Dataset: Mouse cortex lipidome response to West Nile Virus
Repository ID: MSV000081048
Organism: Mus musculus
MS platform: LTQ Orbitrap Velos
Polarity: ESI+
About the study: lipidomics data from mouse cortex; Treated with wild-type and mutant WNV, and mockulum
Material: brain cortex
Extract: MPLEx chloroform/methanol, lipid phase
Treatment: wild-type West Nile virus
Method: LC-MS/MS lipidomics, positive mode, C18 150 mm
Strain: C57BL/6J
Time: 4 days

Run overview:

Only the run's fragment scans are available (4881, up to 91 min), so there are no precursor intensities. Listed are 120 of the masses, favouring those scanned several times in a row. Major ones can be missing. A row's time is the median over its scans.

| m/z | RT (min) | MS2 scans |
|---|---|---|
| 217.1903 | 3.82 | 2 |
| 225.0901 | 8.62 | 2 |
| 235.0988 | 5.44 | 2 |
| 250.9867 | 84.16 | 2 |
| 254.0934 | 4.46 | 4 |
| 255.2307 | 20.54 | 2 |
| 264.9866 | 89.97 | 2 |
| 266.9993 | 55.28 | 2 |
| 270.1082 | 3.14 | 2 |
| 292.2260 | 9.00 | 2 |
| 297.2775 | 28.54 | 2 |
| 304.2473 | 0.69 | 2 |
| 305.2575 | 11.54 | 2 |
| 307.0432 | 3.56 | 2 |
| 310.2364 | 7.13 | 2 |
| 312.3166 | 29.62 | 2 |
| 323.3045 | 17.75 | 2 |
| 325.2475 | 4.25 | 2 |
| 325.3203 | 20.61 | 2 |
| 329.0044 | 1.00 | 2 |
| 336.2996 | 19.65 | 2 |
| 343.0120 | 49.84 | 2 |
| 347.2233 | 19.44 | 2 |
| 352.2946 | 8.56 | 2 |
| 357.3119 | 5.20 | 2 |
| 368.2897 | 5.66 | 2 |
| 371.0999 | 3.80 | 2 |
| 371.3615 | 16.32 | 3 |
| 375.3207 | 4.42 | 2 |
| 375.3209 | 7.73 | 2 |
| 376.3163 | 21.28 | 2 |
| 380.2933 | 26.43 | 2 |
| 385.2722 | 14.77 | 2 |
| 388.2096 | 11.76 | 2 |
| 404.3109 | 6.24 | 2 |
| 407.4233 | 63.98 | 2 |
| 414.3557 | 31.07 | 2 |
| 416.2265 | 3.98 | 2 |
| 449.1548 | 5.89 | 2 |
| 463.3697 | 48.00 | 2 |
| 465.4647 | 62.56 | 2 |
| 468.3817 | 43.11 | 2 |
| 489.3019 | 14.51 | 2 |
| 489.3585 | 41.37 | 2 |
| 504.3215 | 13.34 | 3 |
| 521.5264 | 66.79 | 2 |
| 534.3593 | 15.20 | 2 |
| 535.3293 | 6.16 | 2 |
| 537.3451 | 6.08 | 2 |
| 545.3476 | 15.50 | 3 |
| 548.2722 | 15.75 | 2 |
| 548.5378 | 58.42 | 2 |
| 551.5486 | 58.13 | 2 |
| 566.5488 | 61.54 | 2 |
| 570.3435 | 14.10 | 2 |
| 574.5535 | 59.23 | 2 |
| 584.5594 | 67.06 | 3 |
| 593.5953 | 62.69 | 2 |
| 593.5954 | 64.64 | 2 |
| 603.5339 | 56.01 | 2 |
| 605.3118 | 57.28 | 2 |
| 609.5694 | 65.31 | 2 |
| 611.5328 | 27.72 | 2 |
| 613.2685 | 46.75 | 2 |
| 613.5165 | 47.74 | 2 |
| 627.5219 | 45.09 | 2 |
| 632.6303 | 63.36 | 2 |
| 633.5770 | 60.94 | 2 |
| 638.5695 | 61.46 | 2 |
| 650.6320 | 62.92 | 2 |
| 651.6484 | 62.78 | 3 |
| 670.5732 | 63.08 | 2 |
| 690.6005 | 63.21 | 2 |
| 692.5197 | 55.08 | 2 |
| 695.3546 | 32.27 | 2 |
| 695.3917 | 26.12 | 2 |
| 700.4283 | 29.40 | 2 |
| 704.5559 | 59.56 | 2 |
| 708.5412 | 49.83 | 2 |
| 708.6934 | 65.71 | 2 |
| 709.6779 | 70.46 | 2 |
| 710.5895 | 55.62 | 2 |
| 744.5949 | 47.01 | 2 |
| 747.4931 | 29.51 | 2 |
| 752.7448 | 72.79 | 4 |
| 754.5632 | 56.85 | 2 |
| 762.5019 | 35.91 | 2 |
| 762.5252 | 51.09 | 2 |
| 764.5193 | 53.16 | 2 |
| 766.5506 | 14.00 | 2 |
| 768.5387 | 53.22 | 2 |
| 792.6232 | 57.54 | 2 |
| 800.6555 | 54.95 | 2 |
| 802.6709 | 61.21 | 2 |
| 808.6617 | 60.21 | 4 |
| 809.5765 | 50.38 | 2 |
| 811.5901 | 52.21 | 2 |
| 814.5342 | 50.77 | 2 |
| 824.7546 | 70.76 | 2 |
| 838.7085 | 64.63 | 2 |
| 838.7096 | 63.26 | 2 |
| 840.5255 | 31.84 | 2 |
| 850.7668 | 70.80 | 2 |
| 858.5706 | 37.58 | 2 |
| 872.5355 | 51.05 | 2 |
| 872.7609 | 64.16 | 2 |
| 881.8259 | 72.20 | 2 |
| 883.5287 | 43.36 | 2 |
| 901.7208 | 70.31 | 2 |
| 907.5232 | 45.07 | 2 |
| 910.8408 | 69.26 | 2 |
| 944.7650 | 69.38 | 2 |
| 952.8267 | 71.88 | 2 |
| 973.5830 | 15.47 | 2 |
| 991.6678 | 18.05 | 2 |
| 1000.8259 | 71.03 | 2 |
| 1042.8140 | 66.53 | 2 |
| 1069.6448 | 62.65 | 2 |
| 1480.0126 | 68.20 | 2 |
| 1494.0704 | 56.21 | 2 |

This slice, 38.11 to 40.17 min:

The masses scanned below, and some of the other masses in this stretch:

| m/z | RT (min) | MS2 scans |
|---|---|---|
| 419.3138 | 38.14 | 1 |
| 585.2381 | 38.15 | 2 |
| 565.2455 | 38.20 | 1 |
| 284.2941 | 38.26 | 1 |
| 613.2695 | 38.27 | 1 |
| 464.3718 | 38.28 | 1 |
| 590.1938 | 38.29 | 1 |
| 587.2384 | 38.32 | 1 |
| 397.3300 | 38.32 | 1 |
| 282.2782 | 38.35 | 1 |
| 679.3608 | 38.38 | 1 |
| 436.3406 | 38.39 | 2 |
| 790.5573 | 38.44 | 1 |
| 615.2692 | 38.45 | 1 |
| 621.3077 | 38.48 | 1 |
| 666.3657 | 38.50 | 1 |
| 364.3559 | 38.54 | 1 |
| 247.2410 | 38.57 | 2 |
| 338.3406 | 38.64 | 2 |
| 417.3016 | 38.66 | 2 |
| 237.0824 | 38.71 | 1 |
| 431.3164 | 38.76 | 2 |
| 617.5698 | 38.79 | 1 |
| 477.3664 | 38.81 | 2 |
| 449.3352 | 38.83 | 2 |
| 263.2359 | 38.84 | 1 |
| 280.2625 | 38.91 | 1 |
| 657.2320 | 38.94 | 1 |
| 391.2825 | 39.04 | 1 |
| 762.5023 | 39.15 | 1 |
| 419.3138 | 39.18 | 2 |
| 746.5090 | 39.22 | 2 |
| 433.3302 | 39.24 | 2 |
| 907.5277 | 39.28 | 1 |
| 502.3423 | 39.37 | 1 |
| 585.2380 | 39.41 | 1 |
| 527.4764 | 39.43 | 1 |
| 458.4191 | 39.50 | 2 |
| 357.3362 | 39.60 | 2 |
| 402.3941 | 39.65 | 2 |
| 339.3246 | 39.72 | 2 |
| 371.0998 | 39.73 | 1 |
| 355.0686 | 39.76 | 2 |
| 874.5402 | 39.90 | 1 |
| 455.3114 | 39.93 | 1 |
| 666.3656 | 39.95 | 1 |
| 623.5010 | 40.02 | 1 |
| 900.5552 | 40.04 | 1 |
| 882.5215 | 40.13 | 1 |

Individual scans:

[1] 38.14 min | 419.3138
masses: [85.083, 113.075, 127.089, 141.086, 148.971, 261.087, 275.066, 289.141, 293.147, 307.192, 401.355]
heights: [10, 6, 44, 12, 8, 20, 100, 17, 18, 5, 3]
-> Tentative composition C26H43O4+. A better scan would help confirm this. Some main peaks are unassigned, so the spectrum may be mixed.

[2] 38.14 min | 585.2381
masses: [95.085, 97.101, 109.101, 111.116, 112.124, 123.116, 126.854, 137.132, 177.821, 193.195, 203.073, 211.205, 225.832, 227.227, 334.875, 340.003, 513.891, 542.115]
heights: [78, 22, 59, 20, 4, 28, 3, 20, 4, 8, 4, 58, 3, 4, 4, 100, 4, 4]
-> Small ions: 137.132 C10H17+, 123.116 C9H15+, 111.116 C8H15+, 109.101 C8H13+, 97.101 C7H13+, 95.085 C7H11+.

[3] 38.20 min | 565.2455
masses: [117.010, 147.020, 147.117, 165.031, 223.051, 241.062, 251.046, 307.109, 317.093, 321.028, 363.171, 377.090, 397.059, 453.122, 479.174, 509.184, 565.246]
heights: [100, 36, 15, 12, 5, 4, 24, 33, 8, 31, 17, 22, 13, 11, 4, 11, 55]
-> Neutral losses: C4H8 to 509.184. Small ions: 147.117 C11H15+. Candidate ion formulas, none certain: C29H43O7P2+, score 0.17.

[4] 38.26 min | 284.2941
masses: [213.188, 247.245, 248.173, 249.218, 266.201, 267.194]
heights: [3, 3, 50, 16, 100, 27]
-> Tentative composition C18H38NO+. Some main peaks are unassigned, so the spectrum may be mixed.

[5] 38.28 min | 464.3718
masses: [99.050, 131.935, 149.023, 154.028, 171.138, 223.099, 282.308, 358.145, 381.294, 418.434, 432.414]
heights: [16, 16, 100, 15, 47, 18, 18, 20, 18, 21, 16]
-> Likely formula C28H46O4 ([M+NH4]+, ion C28H50NO4+).

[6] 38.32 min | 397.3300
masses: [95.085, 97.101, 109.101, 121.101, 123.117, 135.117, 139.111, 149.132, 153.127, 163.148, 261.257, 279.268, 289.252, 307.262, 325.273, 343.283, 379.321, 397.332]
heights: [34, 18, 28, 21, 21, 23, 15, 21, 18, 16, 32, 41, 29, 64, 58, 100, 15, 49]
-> Composition C24H45O4+; not identified further.
Annotated peaks: 95.085 = C7H11+ | 97.101 = C7H13+ | 109.101 = C8H13+ | 121.101 = C9H13+ | 123.117 = C9H15+ | 135.117 = C10H15+ | 139.111 = C9H15O+ | 149.132 = C11H17+ | 153.127 = C10H17O+ | 163.148 = C12H19+ | 261.257 = C19H33+ (loss of C5H12O4) | 279.268 = C19H35O+ (loss of C5H10O3) | 307.262 = C20H35O2+ (loss of C4H10O2) | 325.273 = C20H37O3+ (loss of C4H8O) | 343.283 = C20H39O4+ (loss of C4H6) | 379.321 = C24H43O3+ (loss of H2O) | 397.332 = C24H45O4+ precursor
Possible structures for C24H44O4 [M+H]+ (probability): 1,6-dioxacyclohexacosane-7,26-dione, O=C1CCCCCCCCCCCCCCCCCCC(=O)OCCCCO1 0.11 | something else 0.89

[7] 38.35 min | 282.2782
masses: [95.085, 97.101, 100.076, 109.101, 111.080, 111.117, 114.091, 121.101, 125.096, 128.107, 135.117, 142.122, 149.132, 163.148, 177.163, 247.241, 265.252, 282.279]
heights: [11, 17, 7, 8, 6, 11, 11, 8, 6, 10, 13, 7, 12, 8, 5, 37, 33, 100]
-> A weak lead: FA 18:1 amide, C18H35NO, [M+H]+.
Annotated peaks: 95.085 = C7H11+ (loss of C11H25NO) | 97.101 = C7H13+ (loss of C11H23NO) | 100.076 = C5H10NO+ (loss of C13H26) | 109.101 = C8H13+ (loss of C10H23NO) | 111.080 = C7H11O+ (loss of C11H25N) | 111.117 = C8H15+ (loss of C10H21NO) | 114.091 = C6H12NO+ (loss of C12H24) | 121.101 = C9H13+ | 125.096 = C8H13O+ (loss of C10H23N) | 128.107 = C7H14NO+ (loss of C11H22) | 135.117 = C10H15+ | 142.122 = C8H16NO+ (loss of C10H20) | 149.132 = C11H17+ | 247.241 = C18H31+ (loss of H2O + NH3) | 265.252 = C18H33O+ (loss of NH3) | 282.279 = C18H36NO+ precursor

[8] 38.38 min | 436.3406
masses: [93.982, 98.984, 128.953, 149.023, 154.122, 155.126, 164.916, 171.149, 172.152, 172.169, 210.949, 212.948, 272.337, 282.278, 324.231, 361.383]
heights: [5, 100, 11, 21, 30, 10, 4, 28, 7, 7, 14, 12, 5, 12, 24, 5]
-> Tentative composition C26H46NO4+. A better scan would help confirm this.

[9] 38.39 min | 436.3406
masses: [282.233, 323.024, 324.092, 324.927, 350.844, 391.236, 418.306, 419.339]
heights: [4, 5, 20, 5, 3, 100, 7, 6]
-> Tentative composition C26H46NO4+. A better scan would help confirm this. Some main peaks are unassigned, so the spectrum may be mixed.

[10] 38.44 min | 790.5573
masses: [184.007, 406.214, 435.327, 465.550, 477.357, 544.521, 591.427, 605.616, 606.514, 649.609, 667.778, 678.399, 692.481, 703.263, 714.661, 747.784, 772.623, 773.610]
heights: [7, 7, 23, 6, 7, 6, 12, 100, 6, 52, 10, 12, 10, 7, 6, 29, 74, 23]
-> Tentative composition C42H81NO10P+. A better scan would help confirm this.

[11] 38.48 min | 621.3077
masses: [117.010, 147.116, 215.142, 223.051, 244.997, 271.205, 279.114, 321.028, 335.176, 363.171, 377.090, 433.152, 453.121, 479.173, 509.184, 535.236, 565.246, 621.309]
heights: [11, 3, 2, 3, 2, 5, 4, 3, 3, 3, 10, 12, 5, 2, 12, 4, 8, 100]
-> [M+H]+ of C33H50O7P2; best candidate, uncertain: CC(C)(C)c1ccc(OP2OCC3(CO2)COP(=O)(Oc2ccc(C(C)(C)C)cc2C(C)(C)C)OC3)c(C(C)(C)C)c1.
Annotated peaks: 147.116 = C11H15+ | 215.142 = C15H19O+ | 223.051 = C11H12O3P+ | 244.997 = C5H11O7P2+ | 271.205 = C19H27O+ | 279.114 = C15H20O3P+ | 321.028 = C11H15O7P2+ | 363.171 = C20H28O4P+ | 377.090 = C15H23O7P2+ | 433.152 = C19H31O7P2+ (loss of C14H20) | 453.121 = C21H27O7P2+ (loss of C12H24) | 479.173 = C24H33O6P2+ (loss of C9H18O) | 509.184 = C25H35O7P2+ (loss of C8H16) | 535.236 = C28H41O6P2+ (loss of C5H10O) | 565.246 = C29H43O7P2+ (loss of C4H8) | 621.309 = C33H51O7P2+ precursor
Possible structures for C33H50O7P2 [M+H]+ (probability): CC(C)(C)c1ccc(OP2OCC3(CO2)COP(=O)(Oc2ccc(C(C)(C)C)cc2C(C)(C)C)OC3)c(C(C)(C)C)c1 0.55 | something else 0.45

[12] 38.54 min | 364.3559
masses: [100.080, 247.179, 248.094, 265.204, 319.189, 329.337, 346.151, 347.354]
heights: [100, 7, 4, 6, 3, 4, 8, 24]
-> Tentative composition C24H46NO+. A better scan would help confirm this. Some main peaks are unassigned, so the spectrum may be mixed.

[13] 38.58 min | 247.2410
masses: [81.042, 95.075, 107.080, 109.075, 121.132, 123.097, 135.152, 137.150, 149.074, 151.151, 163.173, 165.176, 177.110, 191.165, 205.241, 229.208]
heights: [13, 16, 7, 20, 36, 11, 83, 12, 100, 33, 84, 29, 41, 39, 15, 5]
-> Composition C18H31+; not identified further. A better scan would help confirm this. Some main peaks are unassigned, so the spectrum may be mixed.

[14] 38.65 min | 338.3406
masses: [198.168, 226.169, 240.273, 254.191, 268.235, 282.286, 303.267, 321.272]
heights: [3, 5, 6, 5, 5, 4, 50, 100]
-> Composition C22H44NO+; not identified further. A better scan would help confirm this. Some main peaks are unassigned, so the spectrum may be mixed.

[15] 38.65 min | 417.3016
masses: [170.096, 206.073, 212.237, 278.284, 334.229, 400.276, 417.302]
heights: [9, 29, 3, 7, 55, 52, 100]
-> Neutral losses: NH3 to 400.276. Small ions: 170.096 C12H12N+. Candidate ion formulas, none certain: C26H42ClN2+, score 0.40.

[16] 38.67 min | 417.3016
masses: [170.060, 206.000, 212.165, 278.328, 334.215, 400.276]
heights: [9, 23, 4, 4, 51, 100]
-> Neutral losses: NH3 to 400.276. Candidate ion formulas, none certain: C26H42ClN2+, score 0.19.

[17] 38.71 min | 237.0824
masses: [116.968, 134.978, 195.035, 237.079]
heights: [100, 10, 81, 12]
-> Reads as inorganic or metal-containing ion.

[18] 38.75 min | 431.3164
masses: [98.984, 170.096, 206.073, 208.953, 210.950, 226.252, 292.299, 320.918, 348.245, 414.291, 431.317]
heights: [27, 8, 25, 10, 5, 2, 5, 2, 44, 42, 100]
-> Neutral losses: NH3 to 414.291. Small ions: 170.096 C12H12N+.

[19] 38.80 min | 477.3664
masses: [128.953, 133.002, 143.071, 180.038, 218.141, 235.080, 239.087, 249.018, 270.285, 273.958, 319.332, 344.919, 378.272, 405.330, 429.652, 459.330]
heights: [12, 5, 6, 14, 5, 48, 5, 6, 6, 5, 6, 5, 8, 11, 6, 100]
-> Tentative composition C28H49N2O4+. A better scan would help confirm this.

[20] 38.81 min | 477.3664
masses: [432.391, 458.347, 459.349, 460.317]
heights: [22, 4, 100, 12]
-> Tentative composition C28H49N2O4+. A better scan would help confirm this.

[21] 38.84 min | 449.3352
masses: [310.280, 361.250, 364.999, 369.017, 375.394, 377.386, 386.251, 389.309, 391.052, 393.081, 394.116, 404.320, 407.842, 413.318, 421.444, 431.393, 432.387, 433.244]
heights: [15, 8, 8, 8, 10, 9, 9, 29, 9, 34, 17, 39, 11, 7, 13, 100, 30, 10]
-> Tentative composition C26H45N2O4+. A better scan would help confirm this. Some main peaks are unassigned, so the spectrum may be mixed.

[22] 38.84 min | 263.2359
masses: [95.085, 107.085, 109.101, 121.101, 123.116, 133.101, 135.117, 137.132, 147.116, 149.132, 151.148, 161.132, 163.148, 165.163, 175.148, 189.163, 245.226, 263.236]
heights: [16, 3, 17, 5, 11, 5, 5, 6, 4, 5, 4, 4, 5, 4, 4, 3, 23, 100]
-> Composition C18H31O+; not identified further. Class: Fatty Acyls.
Annotated peaks: 95.085 = C7H11+ (loss of C11H20O) | 107.085 = C8H11+ (loss of C10H20O) | 109.101 = C8H13+ (loss of C10H18O) | 121.101 = C9H13+ (loss of C9H18O) | 123.116 = C9H15+ (loss of C9H16O) | 133.101 = C10H13+ (loss of C8H18O) | 135.117 = C10H15+ (loss of C8H16O) | 137.132 = C10H17+ (loss of C8H14O) | 147.116 = C11H15+ (loss of C7H16O) | 149.132 = C11H17+ (loss of C7H14O) | 151.148 = C11H19+ (loss of C7H12O) | 161.132 = C12H17+ (loss of C6H14O) | 163.148 = C12H19+ (loss of C6H12O) | 165.163 = C12H21+ (loss of C6H10O) | 175.148 = C13H19+ (loss of C5H12O) | 189.163 = C14H21+ (loss of C4H10O) | 245.226 = C18H29+ (loss of H2O) | 263.236 = C18H31O+ precursor

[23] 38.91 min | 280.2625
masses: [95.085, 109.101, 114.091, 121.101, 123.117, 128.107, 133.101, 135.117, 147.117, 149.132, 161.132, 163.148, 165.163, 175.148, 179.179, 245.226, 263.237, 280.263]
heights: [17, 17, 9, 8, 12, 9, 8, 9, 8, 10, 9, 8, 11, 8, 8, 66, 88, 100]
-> A weak lead: FA 18:2 amide, C18H33NO, [M+H]+.
Annotated peaks: 95.085 = C7H11+ (loss of C11H23NO) | 109.101 = C8H13+ (loss of C10H21NO) | 114.091 = C6H12NO+ (loss of C12H22) | 121.101 = C9H13+ (loss of C9H21NO) | 123.117 = C9H15+ (loss of C9H19NO) | 128.107 = C7H14NO+ (loss of C11H20) | 133.101 = C10H13+ | 135.117 = C10H15+ (loss of C8H19NO) | 147.117 = C11H15+ | 149.132 = C11H17+ (loss of C7H17NO) | 163.148 = C12H19+ (loss of C6H15NO) | 165.163 = C12H21+ (loss of C6H13NO) | 179.179 = C13H23+ (loss of C5H11NO) | 245.226 = C18H29+ (loss of H2O + NH3) | 263.237 = C18H31O+ (loss of NH3) | 280.263 = C18H34NO+ precursor

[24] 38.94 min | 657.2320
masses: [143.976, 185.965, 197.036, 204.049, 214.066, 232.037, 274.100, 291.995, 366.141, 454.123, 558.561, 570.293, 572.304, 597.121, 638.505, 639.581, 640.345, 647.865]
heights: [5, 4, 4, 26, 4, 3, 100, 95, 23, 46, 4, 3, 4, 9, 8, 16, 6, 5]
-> Likely formula C25H42N2O19 ([M+H-H2O]+, ion C25H41N2O18+). Class: Organooxygen compounds. A better scan would help confirm this.
Annotated peaks: 366.141 = C17H22N2O7+•
Possible structures for C25H42N2O19 [M+H-H2O]+ (probability): Adgggg, CC(=O)NC1C(O)CC(OC2C(O)C(CO)OC(OC3C(O)C(CO)OC(O)C3NC(C)=O)C2O)(C(=O)O)OC1C(O)C(O)CO 0.26 | CC(=O)NC1C(O)CC(OC2C(O)C(CO)OC(OC3C(O)C(O)OC(CO)C3O)C2NC(C)=O)(C(=O)O)OC1C(O)C(O)CO 0.06 | CC(=O)NC1C(O)CC(OC2C(O)C(CO)OC(OC3C(CO)OC(O)C(O)C3O)C2NC(C)=O)(C(=O)O)OC1C(O)C(O)CO 0.05 | 3-Sialyl-N-acetyllactosamine, CC(=O)NC1OC(CO)C(OC2OC(CO)C(O)C(OC3(C(=O)O)CC(O)C(NC(C)=O)C(C(O)C(O)CO)O3)C2O)C(O)C1O 0.04 | beta-Galp-(1->3)-[beta-Neup5Ac-(2->6)]-GalpNAc, CC(=O)NC1C(O)CC(OCC2OC(O)C(NC(C)=O)C(OC3OC(CO)C(O)C(O)C3O)C2O)(C(=O)O)OC1C(O)C(O)CO 0.04 | something else 0.55

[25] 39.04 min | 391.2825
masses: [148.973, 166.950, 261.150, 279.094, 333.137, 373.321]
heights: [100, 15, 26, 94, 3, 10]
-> Tentative composition C24H39O4+. A better scan would help confirm this. Some main peaks are unassigned, so the spectrum may be mixed.

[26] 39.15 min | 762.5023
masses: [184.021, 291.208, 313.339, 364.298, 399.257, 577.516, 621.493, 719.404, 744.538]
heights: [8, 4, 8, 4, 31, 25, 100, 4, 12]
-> Composition C43H73NO8P+; not identified further.

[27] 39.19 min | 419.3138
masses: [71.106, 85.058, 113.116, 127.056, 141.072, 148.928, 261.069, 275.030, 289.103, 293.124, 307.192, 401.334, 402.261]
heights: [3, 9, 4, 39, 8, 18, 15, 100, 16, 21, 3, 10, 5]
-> Composition C26H43O4+; not identified further. A better scan would help confirm this. Some main peaks are unassigned, so the spectrum may be mixed.

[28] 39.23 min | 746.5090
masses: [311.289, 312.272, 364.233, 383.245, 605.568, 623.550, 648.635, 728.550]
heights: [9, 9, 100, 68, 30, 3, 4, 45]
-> Tentative composition C43H73NO7P+. A better scan would help confirm this.

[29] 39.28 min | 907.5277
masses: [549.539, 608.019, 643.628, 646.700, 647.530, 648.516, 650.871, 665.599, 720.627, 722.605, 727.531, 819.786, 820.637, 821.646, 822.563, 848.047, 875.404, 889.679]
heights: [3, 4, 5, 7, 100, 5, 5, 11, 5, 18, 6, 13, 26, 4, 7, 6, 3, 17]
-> A weak lead: PI 40:8, C49H79O13P, [M+H]+. A better scan would help confirm this.

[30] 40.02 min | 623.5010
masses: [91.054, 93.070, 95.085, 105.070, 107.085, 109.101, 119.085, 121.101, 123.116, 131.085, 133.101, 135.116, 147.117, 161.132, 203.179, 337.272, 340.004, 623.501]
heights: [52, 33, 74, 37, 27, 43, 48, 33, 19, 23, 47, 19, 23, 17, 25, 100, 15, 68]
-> Likely formula C41H68O5 ([M+H-H2O]+, ion C41H67O4+). Class: Glycerolipids.
Annotated peaks: 91.054 = C7H7+ | 93.070 = C7H9+ | 95.085 = C7H11+ | 105.070 = C8H9+ | 107.085 = C8H11+ | 109.101 = C8H13+ | 119.085 = C9H11+ | 121.101 = C9H13+ | 123.116 = C9H15+ | 131.085 = C10H11+ | 133.101 = C10H13+ | 135.116 = C10H15+ | 147.117 = C11H15+ | 161.132 = C12H17+ | 203.179 = C15H23+ | 337.272 = C21H37O3+ | 623.501 = C41H67O4+ precursor

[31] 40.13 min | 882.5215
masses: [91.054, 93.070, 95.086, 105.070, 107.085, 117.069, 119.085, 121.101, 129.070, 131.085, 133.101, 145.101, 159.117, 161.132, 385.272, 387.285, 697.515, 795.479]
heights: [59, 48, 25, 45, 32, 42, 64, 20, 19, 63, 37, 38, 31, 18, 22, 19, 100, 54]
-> [M+H]+ of PS 44:11, C50H76NO10P (rule-based lipid annotation).
Annotated peaks: 91.054 = C7H7+ | 93.070 = C7H9+ | 95.086 = C7H11+ | 105.070 = C8H9+ | 107.085 = C8H11+ | 117.069 = C9H9+ | 119.085 = C9H11+ | 121.101 = C9H13+ | 129.070 = C10H9+ | 131.085 = C10H11+ | 133.101 = C10H13+ | 145.101 = C11H13+ | 159.117 = C12H15+ | 161.132 = C12H17+

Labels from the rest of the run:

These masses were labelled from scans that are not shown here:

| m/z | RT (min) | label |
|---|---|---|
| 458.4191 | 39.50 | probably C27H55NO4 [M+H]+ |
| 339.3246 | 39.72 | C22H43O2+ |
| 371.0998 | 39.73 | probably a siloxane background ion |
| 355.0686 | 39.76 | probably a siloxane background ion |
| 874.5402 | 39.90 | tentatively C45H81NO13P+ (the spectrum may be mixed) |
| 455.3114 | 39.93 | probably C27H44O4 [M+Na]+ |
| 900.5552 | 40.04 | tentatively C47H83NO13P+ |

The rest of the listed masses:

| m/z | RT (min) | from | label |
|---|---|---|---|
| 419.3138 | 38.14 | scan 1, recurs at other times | tentatively C26H43O4+ (the spectrum may be mixed) (perhaps background, or a peak's tail) |
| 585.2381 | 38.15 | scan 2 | no label |
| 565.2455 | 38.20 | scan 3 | no label |
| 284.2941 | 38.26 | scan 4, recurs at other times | tentatively C18H38NO+ (the spectrum may be mixed) (perhaps background, or a peak's tail) |
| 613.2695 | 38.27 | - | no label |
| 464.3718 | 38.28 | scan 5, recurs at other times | probably C28H46O4 [M+NH4]+ (perhaps background, or a peak's tail) |
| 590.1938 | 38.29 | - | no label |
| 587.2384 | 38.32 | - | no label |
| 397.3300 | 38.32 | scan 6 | C24H45O4+ |
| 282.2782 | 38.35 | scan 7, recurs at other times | tentatively FA 18:1 amide, C18H35NO [M+H]+, usually a lab contaminant (perhaps background, or a peak's tail) |
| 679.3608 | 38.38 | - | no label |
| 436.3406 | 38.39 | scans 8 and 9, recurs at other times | tentatively C26H46NO4+ (perhaps background, or a peak's tail) |
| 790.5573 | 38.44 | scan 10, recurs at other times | tentatively C42H81NO10P+ (perhaps background, or a peak's tail) |
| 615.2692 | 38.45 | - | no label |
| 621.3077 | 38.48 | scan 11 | tentatively CC(C)(C)c1ccc(OP2OCC3(CO2)COP(=O)(Oc2ccc(C(C)(C)C)cc2C(C)(C)C)OC3)c(C(C)(C)C)c1, C33H50O7P2 [M+H]+, usually a lab contaminant |
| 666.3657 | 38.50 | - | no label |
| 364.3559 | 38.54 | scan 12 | tentatively C24H46NO+ (the spectrum may be mixed) |
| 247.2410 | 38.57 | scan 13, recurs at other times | probably C18H31+ (the spectrum may be mixed) (perhaps background, or a peak's tail) |
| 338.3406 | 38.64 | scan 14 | probably C22H44NO+ (the spectrum may be mixed) |
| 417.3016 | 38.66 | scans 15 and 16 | no label |
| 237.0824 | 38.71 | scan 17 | probably an inorganic or metal-containing ion |
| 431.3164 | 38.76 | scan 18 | no label |
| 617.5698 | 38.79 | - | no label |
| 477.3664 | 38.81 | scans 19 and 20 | tentatively C28H49N2O4+ |
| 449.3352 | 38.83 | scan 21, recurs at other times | tentatively C26H45N2O4+ (the spectrum may be mixed) (perhaps background, or a peak's tail) |
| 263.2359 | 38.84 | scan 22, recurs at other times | C18H31O+ (perhaps background, or a peak's tail) |
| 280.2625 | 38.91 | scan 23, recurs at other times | tentatively FA 18:2 amide, C18H33NO [M+H]+ (perhaps background, or a peak's tail) |
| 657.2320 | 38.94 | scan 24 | probably C25H42N2O19 [M+H-H2O]+ |
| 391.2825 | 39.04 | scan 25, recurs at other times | tentatively C24H39O4+ (the spectrum may be mixed) (perhaps background, or a peak's tail) |
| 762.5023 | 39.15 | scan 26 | probably C43H73NO8P+ |
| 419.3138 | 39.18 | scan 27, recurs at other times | probably C26H43O4+ (the spectrum may be mixed) (perhaps background, or a peak's tail) |
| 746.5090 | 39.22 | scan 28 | tentatively C43H73NO7P+ |
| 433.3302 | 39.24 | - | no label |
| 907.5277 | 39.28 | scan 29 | tentatively PI 40:8, C49H79O13P [M+H]+ |
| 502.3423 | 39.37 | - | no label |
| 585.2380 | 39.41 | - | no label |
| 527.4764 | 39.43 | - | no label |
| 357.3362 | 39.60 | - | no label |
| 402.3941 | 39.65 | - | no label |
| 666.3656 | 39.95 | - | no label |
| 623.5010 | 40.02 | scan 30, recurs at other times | probably C41H68O5 [M+H-H2O]+ (perhaps background, or a peak's tail) |
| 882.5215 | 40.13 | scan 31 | PS 44:11, C50H76NO10P [M+H]+ |